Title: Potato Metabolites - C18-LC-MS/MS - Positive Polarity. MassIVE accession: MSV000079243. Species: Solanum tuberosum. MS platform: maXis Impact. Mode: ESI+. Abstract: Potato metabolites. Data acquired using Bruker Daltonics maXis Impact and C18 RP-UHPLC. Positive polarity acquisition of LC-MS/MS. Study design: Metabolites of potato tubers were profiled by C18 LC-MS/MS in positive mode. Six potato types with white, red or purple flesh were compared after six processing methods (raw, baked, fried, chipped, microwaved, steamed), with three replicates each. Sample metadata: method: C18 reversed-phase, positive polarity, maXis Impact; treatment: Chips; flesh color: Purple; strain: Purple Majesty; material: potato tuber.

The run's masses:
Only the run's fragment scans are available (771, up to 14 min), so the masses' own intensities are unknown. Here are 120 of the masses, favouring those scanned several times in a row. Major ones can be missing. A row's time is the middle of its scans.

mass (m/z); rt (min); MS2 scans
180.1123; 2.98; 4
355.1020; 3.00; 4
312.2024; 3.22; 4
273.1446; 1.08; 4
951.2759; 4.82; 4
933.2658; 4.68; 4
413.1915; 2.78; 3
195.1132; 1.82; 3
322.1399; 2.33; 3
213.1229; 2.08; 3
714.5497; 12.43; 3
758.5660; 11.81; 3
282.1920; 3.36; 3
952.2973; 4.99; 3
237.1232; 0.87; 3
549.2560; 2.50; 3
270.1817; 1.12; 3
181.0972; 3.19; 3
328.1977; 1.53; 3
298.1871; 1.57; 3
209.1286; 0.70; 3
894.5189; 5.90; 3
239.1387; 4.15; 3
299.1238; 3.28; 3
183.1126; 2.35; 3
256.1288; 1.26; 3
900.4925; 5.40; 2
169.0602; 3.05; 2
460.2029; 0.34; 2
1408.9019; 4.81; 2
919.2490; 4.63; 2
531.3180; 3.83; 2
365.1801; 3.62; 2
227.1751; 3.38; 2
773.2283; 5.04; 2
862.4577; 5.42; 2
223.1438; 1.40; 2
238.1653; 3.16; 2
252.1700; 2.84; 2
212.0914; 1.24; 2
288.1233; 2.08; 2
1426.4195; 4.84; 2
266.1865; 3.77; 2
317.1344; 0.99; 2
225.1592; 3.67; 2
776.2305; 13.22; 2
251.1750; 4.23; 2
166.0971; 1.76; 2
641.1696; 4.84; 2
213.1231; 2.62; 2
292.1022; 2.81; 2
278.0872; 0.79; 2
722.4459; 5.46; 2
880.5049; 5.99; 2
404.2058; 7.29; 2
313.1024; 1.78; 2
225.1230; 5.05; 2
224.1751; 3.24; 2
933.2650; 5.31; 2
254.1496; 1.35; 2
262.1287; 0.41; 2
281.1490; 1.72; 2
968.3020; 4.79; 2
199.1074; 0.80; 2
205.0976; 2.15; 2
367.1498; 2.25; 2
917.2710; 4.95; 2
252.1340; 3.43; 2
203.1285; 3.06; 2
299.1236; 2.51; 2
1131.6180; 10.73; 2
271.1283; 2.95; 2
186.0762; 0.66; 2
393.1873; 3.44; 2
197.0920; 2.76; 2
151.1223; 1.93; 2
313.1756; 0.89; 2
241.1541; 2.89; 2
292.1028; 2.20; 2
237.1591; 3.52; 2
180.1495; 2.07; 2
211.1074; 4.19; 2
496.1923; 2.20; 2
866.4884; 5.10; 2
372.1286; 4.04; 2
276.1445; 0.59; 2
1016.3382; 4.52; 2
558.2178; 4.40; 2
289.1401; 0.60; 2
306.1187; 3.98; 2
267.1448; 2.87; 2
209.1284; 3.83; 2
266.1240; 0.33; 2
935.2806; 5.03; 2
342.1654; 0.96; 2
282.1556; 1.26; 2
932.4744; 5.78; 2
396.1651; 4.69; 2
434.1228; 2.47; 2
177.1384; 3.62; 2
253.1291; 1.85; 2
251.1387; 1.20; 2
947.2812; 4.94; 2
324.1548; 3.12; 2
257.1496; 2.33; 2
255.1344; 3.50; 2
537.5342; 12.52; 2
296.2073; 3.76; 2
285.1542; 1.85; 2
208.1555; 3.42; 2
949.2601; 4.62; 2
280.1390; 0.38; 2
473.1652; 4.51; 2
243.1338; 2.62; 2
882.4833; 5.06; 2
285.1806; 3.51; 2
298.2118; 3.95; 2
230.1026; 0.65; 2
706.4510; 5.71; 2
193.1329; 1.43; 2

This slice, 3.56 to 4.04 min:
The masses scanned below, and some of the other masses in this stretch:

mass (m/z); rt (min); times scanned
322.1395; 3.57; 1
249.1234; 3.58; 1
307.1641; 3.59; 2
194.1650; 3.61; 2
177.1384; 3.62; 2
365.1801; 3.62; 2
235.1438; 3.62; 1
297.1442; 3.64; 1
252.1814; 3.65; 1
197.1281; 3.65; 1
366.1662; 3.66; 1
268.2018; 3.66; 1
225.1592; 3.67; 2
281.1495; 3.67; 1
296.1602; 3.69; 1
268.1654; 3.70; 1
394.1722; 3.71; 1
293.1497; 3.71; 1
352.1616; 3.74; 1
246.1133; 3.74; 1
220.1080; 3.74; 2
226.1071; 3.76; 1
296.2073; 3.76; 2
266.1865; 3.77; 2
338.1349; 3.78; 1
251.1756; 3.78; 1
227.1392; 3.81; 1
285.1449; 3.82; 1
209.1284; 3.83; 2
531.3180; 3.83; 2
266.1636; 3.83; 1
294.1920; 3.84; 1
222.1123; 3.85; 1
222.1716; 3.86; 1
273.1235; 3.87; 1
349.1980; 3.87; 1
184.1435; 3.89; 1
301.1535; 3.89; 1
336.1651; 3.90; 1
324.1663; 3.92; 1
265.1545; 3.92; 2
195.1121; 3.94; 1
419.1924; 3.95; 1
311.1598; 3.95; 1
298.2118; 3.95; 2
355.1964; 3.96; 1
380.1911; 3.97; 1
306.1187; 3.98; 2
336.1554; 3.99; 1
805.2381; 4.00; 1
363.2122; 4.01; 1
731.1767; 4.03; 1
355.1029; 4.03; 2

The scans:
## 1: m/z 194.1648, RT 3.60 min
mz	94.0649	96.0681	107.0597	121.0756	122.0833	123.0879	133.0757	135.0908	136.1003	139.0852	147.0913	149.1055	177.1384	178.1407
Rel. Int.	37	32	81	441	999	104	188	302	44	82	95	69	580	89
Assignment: C11H20N3+; most likely C11H19N3 as [M+H]+. No structure assigned.
Peak assignments:
- 107.0597 = C6H7N2+ (loss of C5H13N)
- 121.0756 = C7H9N2+ (loss of C4H11N)
- 122.0833 = C7H10N2+•
- 135.0908 = C8H11N2+ (loss of C3H9N)
- 177.1384 = C11H17N2+ (loss of NH3)

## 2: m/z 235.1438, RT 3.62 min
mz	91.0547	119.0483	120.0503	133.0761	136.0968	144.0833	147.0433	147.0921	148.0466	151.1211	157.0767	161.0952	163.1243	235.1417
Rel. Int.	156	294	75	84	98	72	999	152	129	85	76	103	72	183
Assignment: C13H19N2O2+; most likely C13H18N2O2 as [M+H]+. No structure assigned.
Ranked candidates for C13H18N2O2 [M+H]+:
- 41% Coumaroyl putrescin, NCCCCNC(=O)C=Cc1ccc(O)cc1
- 59% none of these
Peak assignments:
- 91.0547 = C7H7+
- 119.0483 = C8H7O+
- 133.0761 = C8H9N2+
- 147.0433 = C9H7O2+ (loss of C4H12N2)
- 147.0921 = C9H11N2+ (loss of C4H8O2)
- 157.0767 = C10H9N2+
- 161.0952 = C11H13O+ (loss of C2H6N2O)
- 235.1417 = precursor

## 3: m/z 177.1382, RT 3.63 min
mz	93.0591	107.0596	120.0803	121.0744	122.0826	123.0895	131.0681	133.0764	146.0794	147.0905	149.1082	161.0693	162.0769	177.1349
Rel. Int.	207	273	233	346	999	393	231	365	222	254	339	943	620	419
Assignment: Appears at about the same time as scan 1, and the two masses fit one molecule, C11H19N3, as [M+H]+ there and [M+H-NH3]+ here. The ion is then C11H17N2+.

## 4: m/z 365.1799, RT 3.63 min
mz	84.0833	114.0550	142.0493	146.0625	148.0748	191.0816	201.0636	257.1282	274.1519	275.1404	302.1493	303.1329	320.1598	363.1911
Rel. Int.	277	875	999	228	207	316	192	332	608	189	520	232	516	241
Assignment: Ion formula probably C15H26N4NaO5+. This spectrum alone may not be enough to confirm it.
Peak assignments:
- 114.0550 = C5H8NO2+
- 142.0493 = C6H8NO3+
- 148.0748 = C9H10NO+
- 201.0636 = C9H10N2NaO2+
- 274.1519 = C13H21N3NaO2+ (loss of C2H5NO3)
- 275.1404 = C15H19N2O3+
- 303.1329 = C14H20N2NaO4+ (loss of CH6N2O)
- 320.1598 = C14H23N3NaO4+ (loss of CH3NO)

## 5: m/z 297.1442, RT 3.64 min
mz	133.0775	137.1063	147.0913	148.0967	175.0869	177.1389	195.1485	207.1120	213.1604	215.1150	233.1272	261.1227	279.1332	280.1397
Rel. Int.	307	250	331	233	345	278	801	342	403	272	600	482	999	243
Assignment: Ion formula probably C14H21N2O5+.
Peak assignments:
- 137.1063 = C8H13N2+
- 147.0913 = C9H11N2+
- 148.0967 = C6H14NO3+
- 175.0869 = C10H11N2O+
- 177.1389 = C11H17N2+
- 195.1485 = C11H19N2O+
- 207.1120 = C11H15N2O2+ (loss of C3H6O3)
- 213.1604 = C11H21N2O2+ (loss of C3O3)
- 233.1272 = C13H17N2O2+ (loss of CH2O2 + H2O)
- 261.1227 = C14H17N2O3+ (loss of 2 H2O)
- 279.1332 = C14H19N2O4+ (loss of H2O)
- 280.1397 = C14H20N2O4+•

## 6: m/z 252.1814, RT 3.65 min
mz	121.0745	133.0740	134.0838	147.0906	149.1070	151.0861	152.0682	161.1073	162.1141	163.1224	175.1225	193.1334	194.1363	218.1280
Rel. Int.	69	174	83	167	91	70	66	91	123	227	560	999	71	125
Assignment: C12H22N5O+; most likely C12H21N5O as [M+H]+. No structure assigned.
Peak assignments:
- 121.0745 = C7H9N2+
- 147.0906 = C9H11N2+
- 149.1070 = C9H13N2+
- 151.0861 = C8H11N2O+
- 161.1073 = C10H13N2+ (loss of C2H9N3O)
- 162.1141 = C10H14N2+•
- 163.1224 = C10H15N2+ (loss of C2H7N3O)
- 175.1225 = C11H15N2+ (loss of CH7N3O)
- 193.1334 = C11H17N2O+ (loss of CH5N3)

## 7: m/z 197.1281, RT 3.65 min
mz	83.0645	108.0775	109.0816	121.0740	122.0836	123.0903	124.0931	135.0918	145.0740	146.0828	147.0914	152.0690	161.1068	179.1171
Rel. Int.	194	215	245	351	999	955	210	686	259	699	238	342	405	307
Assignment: Ion formula probably C10H17N2O2+. This spectrum alone may not be enough to confirm it.
Peak assignments:
- 122.0836 = C7H10N2+•
- 123.0903 = C7H11N2+ (loss of C3H6O2)
- 135.0918 = C8H11N2+ (loss of C2H6O2)
- 146.0828 = C9H10N2+•
- 147.0914 = C9H11N2+
- 161.1068 = C10H13N2+ (loss of 2 H2O)
- 179.1171 = C10H15N2O+ (loss of H2O)

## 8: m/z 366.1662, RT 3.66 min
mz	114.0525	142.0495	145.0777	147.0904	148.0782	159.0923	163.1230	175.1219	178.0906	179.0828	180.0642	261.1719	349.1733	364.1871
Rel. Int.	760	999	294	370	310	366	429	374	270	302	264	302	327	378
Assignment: Small ions: 142.0495 C6H8NO3+. Formula: undetermined. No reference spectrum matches.

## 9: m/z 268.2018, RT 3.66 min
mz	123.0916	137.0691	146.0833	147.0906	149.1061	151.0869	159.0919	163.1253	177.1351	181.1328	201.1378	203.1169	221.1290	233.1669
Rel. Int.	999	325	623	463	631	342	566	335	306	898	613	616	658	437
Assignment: Ion formula probably C14H26N3O2+.

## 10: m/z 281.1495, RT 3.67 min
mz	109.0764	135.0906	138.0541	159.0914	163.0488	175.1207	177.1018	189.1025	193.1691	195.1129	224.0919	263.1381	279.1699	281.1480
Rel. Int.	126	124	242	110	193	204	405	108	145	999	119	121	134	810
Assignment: C14H21N2O4+; most likely C14H20N2O4 as [M+H]+. No structure assigned.
Peak assignments:
- 109.0764 = C6H9N2+
- 135.0906 = C8H11N2+
- 138.0541 = C7H8NO2+
- 159.0914 = C10H11N2+
- 163.0488 = C8H7N2O2+
- 177.1018 = C10H13N2O+
- 189.1025 = C11H13N2O+ (loss of C3H8O3)
- 193.1691 = C12H21N2+ (loss of C2O4)
- 195.1129 = C10H15N2O2+ (loss of C4H6O2)
- 224.0919 = C11H14NO4+ (loss of C3H7N)
- 263.1381 = C14H19N2O3+ (loss of H2O)
- 281.1480 = precursor

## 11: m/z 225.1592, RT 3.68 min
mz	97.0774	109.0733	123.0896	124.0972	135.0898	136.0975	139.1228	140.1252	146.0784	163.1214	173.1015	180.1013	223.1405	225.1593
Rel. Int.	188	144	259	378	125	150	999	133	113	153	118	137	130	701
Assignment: Ion formula probably C12H21N2O2+. This scan alone may not settle the call.

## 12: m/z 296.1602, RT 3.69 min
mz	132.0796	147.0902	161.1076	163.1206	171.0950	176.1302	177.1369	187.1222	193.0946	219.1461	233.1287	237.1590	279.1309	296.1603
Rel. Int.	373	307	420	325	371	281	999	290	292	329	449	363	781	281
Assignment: Ion formula probably C14H22N3O4+.
Peak assignments:
- 132.0796 = C9H10N+
- 147.0902 = C9H11N2+
- 161.1076 = C10H13N2+
- 176.1302 = C11H16N2+•
- 177.1369 = C11H17N2+
- 187.1222 = C12H15N2+
- 233.1287 = C13H17N2O2+ (loss of CH5NO2)
- 237.1590 = C13H21N2O2+ (loss of CHNO2)

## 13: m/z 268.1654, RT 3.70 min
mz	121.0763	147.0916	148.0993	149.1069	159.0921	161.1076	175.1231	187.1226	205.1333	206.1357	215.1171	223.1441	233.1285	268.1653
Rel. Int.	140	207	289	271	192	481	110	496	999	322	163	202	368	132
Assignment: Ion formula probably C13H22N3O3+.
Peak assignments:
- 121.0763 = C7H9N2+
- 147.0916 = C9H11N2+
- 148.0993 = C9H12N2+•
- 149.1069 = C9H13N2+
- 159.0921 = C10H11N2+
- 161.1076 = C10H13N2+
- 175.1231 = C11H15N2+ (loss of C2H7NO3)
- 187.1226 = C12H15N2+
- 205.1333 = C12H17N2O+ (loss of CH5NO2)
- 215.1171 = C13H15N2O+ (loss of 2 H2O + NH3)
- 223.1441 = C12H19N2O2+ (loss of CH3NO)
- 233.1285 = C13H17N2O2+ (loss of H2O + NH3)
- 268.1653 = precursor

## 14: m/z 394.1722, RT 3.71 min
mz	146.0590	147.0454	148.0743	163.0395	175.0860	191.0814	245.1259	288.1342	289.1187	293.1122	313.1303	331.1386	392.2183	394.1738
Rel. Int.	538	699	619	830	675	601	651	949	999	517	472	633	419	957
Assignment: Ion formula probably C17H24N5O6+. This scan alone may not settle the call.
Peak assignments:
- 146.0590 = C9H8NO+
- 163.0395 = C9H7O3+
- 175.0860 = C10H11N2O+
- 191.0814 = C10H11N2O2+
- 288.1342 = C15H18N3O3+
- 289.1187 = C15H17N2O4+
- 293.1122 = C14H17N2O5+
- 313.1303 = C16H17N4O3+
- 331.1386 = C16H19N4O4+ (loss of CH5NO2)
- 394.1738 = precursor

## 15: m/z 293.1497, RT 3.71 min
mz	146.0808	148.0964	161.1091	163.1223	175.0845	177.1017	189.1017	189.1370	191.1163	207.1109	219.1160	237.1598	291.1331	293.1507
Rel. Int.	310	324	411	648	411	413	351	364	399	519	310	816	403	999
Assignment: Ion formula probably C15H21N2O4+.
Peak assignments:
- 146.0808 = C6H12NO3+
- 148.0964 = C6H14NO3+
- 163.1223 = C10H15N2+
- 177.1017 = C10H13N2O+
- 189.1017 = C11H13N2O+
- 189.1370 = C12H17N2+
- 191.1163 = C11H15N2O+
- 207.1109 = C11H15N2O2+ (loss of C4H6O2)
- 237.1598 = C13H21N2O2+ (loss of C2O2)
- 293.1507 = precursor

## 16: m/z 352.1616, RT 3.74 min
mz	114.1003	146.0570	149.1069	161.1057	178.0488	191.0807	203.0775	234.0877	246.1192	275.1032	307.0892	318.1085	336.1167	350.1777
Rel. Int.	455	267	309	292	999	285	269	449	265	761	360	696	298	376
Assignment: Small ions: 149.1069 C9H13N2+. Formula: undetermined. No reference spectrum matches.

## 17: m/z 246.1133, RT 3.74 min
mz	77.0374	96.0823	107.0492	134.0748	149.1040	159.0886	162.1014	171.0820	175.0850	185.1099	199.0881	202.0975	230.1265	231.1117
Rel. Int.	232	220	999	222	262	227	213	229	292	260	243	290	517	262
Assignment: Ion formula probably C14H16NO3+. Some main peaks are unassigned, so the spectrum may be mixed.

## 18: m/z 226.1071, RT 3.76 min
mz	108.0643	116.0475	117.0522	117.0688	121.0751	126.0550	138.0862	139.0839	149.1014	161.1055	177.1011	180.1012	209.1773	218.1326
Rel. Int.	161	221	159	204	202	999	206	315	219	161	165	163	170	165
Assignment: C11H16NO4+; most likely C11H15NO4 as [M+H]+. No structure assigned. Some main peaks are unassigned, so the spectrum may be mixed.

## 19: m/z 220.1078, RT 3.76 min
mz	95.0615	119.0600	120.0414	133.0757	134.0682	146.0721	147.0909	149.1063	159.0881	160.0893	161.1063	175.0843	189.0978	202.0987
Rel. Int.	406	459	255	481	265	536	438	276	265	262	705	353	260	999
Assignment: C11H14N3O2+; most likely C11H13N3O2 as [M+H]+. No structure assigned.

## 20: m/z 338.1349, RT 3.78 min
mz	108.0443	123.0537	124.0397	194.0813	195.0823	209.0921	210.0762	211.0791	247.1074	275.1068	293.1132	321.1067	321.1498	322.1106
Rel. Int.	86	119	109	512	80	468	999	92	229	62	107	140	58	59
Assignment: The ion is C15H20N3O6+. Likely class: Carboxylic acids and derivatives.
Peak assignments:
- 108.0443 = C6H6NO+
- 124.0397 = C6H6NO2+
- 194.0813 = C10H12NO3+
- 209.0921 = C10H13N2O3+
- 210.0762 = C10H12NO4+
- 247.1074 = C13H15N2O3+ (loss of C2H5NO3)
- 293.1132 = C14H17N2O5+ (loss of CH3NO)
- 321.1067 = C15H17N2O6+ (loss of NH3)

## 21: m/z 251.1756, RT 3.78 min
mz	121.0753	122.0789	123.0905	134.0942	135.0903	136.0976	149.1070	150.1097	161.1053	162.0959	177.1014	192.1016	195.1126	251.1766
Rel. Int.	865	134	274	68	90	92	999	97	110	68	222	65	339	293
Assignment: C14H23N2O2+; most likely C14H22N2O2 as [M+H]+. No structure assigned.
Ranked candidates for C14H22N2O2 [M+H]+:
- 12% 4-[6-(dimethylamino)-3-pyridinyl]-2,2-dimethyloxan-4-ol, CN(C)c1ccc(C2(O)CCOC(C)(C)C2)cn1
- 88% none of these
Peak assignments:
- 121.0753 = C7H9N2+
- 123.0905 = C7H11N2+
- 135.0903 = C8H11N2+
- 149.1070 = C9H13N2+
- 177.1014 = C10H13N2O+ (loss of C4H10O)
- 192.1016 = C11H14NO2+ (loss of C3H9N)
- 195.1126 = C10H15N2O2+ (loss of C4H8)
- 251.1766 = precursor

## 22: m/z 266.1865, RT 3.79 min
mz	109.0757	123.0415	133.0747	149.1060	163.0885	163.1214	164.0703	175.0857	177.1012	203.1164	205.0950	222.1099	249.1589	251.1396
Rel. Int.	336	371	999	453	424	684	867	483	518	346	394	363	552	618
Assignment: Ion formula probably C14H24N3O2+. Another ion of the same compound would help confirm this.
Peak assignments:
- 109.0757 = C6H9N2+
- 123.0415 = C5H5N3O+•
- 133.0747 = C8H9N2+
- 149.1060 = C9H13N2+
- 163.1214 = C10H15N2+
- 164.0703 = C9H10NO2+
- 177.1012 = C10H13N2O+ (loss of C4H11NO)
- 203.1164 = C12H15N2O+
- 249.1589 = C14H21N2O2+ (loss of NH3)

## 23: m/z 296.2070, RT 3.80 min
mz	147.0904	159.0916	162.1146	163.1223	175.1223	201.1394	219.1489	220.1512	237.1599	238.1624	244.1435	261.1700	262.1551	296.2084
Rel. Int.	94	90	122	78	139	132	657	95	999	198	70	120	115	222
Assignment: Ion formula probably C14H26N5O2+.
Peak assignments:
- 147.0904 = C9H11N2+
- 159.0916 = C10H11N2+
- 162.1146 = C10H14N2+•
- 163.1223 = C10H15N2+
- 175.1223 = C11H15N2+
- 201.1394 = C13H17N2+
- 219.1489 = C13H19N2O+ (loss of CH7N3O)
- 237.1599 = C13H21N2O2+ (loss of CH5N3)
- 261.1700 = C14H21N4O+ (loss of H2O + NH3)
- 296.2084 = precursor

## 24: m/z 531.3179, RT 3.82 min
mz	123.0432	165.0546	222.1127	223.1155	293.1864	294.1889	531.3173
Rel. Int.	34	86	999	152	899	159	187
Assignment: [M+H]+ of C28H42N4O6, probably Kukoamine A, O=C(CCc1ccc(O)c(O)c1)NCCCNCCCCNCCCNC(=O)CCc1ccc(O)c(O)c1.
Ranked candidates for C28H42N4O6 [M+H]+:
- 80% Kukoamine A, O=C(CCc1ccc(O)c(O)c1)NCCCNCCCCNCCCNC(=O)CCc1ccc(O)c(O)c1
- 14% Kukoamine B, NCCCN(CCCCNCCCNC(=O)CCc1ccc(O)c(O)c1)C(=O)CCc1ccc(O)c(O)c1
- 6% none of these
Peak assignments:
- 165.0546 = C9H9O3+ (*C(=O)CCc1ccc(O)c(O)c1)
- 222.1127 = C12H16NO3+ (*CCCNC(=O)CCc1ccc(O)c(O)c1)
- 293.1864 = C16H25N2O3+ (*CCCCNCCCNC(=O)CCc1ccc(O)c(O)c1)
- 531.3173 = precursor

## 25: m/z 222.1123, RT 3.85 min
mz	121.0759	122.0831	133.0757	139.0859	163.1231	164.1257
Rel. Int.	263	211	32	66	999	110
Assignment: Ion formula probably C12H16NO3+. Possibly formed in the source. Some main peaks are unassigned, so the spectrum may be mixed.

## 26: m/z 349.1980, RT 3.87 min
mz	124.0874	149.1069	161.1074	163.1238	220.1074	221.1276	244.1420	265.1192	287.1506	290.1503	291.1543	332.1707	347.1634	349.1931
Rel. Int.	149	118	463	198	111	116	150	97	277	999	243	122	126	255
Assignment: Neutral losses: NH3 to 332.1707. Small ions: 149.1069 C9H13N2+. Formula candidates: C16H25N6O3+, score 0.36. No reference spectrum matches.

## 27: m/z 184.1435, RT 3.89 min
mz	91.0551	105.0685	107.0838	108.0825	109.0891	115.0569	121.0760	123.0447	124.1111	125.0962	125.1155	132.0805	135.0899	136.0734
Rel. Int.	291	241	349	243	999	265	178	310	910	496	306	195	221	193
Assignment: Formula: undetermined. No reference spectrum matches.

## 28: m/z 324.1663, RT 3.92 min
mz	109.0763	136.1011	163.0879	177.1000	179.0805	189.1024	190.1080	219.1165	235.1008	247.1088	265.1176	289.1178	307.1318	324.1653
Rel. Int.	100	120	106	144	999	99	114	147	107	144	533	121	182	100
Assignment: Small ions: 109.0763 C6H9N2+. Formula candidates: C14H22N5O4+, score 0.10. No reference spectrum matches.

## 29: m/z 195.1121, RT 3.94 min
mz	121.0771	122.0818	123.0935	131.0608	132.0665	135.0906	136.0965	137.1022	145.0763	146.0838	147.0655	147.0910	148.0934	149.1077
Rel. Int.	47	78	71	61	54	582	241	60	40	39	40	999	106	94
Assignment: C10H15N2O2+; most likely C10H14N2O2 as [M+H]+. No structure assigned. This scan alone may not settle the call.
Peak assignments:
- 131.0608 = C8H7N2+
- 135.0906 = C8H11N2+ (loss of C2H4O2)
- 147.0910 = C9H11N2+ (loss of CH4O2)
- 149.1077 = C9H13N2+ (loss of CH2O2)

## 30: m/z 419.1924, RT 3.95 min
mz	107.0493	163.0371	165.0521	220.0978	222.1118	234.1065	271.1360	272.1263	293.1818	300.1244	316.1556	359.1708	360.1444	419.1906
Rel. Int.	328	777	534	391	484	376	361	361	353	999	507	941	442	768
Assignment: Neutral losses: C2H4O2 to 359.1708. Formula candidates: C20H27N4O6+, score 0.16. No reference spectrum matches.

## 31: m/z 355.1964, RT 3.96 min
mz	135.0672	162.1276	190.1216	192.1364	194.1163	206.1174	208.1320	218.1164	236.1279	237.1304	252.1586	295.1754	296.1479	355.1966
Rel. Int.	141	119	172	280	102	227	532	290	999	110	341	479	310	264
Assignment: Neutral losses: C2H4O2 to 295.1754. Small ions: 162.1276 C11H16N+. Formula: undetermined. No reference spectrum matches.

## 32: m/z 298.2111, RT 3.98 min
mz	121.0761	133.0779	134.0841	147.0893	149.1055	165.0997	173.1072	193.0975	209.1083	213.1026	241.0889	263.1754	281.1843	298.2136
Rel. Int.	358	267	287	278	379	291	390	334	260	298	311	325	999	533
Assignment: Neutral losses: NH3 to 281.1843. Formula candidates: C15H28N3O3+, score 0.55. Top candidate: [M+H]+ of C15H27N3O3. Assuming C15H28N3O3+: peaks explained: 281.1843 C15H25N2O3+, 263.1754 C15H23N2O2+, 121.0761 C7H9N2+. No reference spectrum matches.

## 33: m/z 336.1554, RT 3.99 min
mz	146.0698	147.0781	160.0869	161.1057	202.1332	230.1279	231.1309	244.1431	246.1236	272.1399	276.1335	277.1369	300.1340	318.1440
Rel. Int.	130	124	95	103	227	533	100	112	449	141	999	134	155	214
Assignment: C16H22N3O5+; most likely C16H21N3O5 as [M+H]+. No structure assigned. Likely class: Carboxylic acids and derivatives. This scan alone may not settle the call.
Ranked candidates for C16H21N3O5 [M+H]+:
- 38% Gly-Tyr-Pro, NCC(=O)NC(Cc1ccc(O)cc1)C(=O)N1CCCC1C(=O)O
- 4% Tyr-Gly-Pro, NC(Cc1ccc(O)cc1)C(=O)NCC(=O)N1CCCC1C(=O)O
- 58% none of these
Peak assignments:
- 146.0698 = C8H8N3+
- 147.0781 = C8H9N3+•
- 160.0869 = C9H10N3+
- 202.1332 = C12H16N3+
- 230.1279 = C13H16N3O+
- 244.1431 = C14H18N3O+ (loss of C2H4O4)
- 246.1236 = C13H16N3O2+ (loss of C3H6O3)
- 272.1399 = C15H18N3O2+ (loss of CH2O2 + H2O)
- 276.1335 = C14H18N3O3+ (loss of C2H4O2)
- 300.1340 = C16H18N3O3+ (loss of 2 H2O)
- 318.1440 = C16H20N3O4+ (loss of H2O)

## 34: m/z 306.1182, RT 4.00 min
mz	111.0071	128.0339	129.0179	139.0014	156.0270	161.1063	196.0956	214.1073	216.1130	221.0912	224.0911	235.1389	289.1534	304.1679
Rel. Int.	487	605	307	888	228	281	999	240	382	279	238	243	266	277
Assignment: C12H20NO8+; most likely C12H19NO8 as [M+H]+. No structure assigned. This scan alone may not settle the call.
Peak assignments:
- 111.0071 = C5H3O3+
- 128.0339 = C5H6NO3+
- 129.0179 = C5H5O4+
- 196.0956 = C10H14NO3+
- 214.1073 = C10H16NO4+ (loss of C2H4O4)
- 224.0911 = C11H14NO4+

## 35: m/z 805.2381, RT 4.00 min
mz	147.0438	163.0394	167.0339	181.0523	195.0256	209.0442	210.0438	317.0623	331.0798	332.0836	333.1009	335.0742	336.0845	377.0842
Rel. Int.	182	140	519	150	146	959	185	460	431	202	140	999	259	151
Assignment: Ion formula probably C34H45O22+.
Peak assignments:
- 147.0438 = C9H7O2+
- 163.0394 = C9H7O3+
- 167.0339 = C8H7O4+
- 209.0442 = C10H9O5+
- 331.0798 = C17H15O7+
- 333.1009 = C10H21O12+
- 335.0742 = C16H15O8+
- 336.0845 = C16H16O8+•
- 377.0842 = C18H17O9+

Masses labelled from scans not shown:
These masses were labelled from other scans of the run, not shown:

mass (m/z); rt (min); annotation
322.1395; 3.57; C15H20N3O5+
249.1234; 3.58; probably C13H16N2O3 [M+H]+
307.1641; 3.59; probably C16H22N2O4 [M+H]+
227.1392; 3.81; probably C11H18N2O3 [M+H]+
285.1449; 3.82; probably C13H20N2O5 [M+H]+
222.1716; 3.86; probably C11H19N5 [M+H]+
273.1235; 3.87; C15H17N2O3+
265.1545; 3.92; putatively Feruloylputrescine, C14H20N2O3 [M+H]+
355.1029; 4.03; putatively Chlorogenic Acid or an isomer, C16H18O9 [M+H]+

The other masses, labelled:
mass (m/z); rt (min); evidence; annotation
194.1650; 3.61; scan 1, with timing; probably [M+NH4]+ of the molecule that gives 177.1384 (C11H16N2)
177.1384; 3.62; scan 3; probably C11H16N2 [M+H]+ (the spectrum may be mixed)
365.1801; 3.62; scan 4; tentatively C15H26N4NaO5+
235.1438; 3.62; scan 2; probably C13H18N2O2 [M+H]+
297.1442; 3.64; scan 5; tentatively C14H21N2O5+
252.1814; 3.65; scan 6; probably C12H21N5O [M+H]+
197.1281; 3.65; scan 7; tentatively C10H17N2O2+
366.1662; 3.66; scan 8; unknown
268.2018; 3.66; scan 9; tentatively C14H26N3O2+
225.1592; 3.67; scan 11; tentatively C12H21N2O2+
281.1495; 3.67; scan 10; probably C14H20N2O4 [M+H]+
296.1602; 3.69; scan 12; tentatively C14H22N3O4+
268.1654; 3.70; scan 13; tentatively C13H22N3O3+
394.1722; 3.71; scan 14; tentatively C17H24N5O6+
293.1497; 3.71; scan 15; tentatively C15H21N2O4+
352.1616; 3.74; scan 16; unknown
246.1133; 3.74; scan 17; tentatively C14H16NO3+ (the spectrum may be mixed)
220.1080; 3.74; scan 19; probably C11H13N3O2 [M+H]+
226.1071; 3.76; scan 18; probably C11H15NO4 [M+H]+ (the spectrum may be mixed)
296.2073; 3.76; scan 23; tentatively C14H26N5O2+
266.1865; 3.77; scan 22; tentatively C14H24N3O2+
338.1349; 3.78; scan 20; C15H20N3O6+
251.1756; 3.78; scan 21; probably C14H22N2O2 [M+H]+
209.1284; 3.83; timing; probably [M+H-H2O]+ of the molecule that gives 227.1392 (C11H18N2O3)
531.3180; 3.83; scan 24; likely Kukoamine A, C28H42N4O6 [M+H]+
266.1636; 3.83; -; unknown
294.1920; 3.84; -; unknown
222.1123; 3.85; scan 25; tentatively C12H16NO3+ (the spectrum may be mixed)
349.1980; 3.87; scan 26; unknown
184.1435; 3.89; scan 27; unknown
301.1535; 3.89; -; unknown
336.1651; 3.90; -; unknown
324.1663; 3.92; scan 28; unknown
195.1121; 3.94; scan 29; probably C10H14N2O2 [M+H]+
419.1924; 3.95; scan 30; unknown
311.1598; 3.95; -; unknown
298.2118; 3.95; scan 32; unknown
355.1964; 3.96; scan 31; unknown
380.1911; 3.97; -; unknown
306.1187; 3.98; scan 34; probably C12H19NO8 [M+H]+
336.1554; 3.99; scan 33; probably C16H21N3O5 [M+H]+
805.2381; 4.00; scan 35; tentatively C34H45O22+
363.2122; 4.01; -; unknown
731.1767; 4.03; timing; probably [2M+Na]+ of the molecule that gives 355.1029 (putatively Chlorogenic Acid or an isomer)

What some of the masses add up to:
- At 3.62 min, 2 masses probably come from one molecule, C11H16N2: 177.1384 [M+H]+ and 194.1650 [M+NH4]+.
- At 3.81 min, 2 masses probably come from one molecule, C11H18N2O3: 227.1392 [M+H]+ and 209.1284 [M+H-H2O]+.
- At 4.03 min, 2 masses probably come from one molecule, putatively Chlorogenic Acid or an isomer (C16H18O9): 355.1029 [M+H]+ and 731.1767 [2M+Na]+.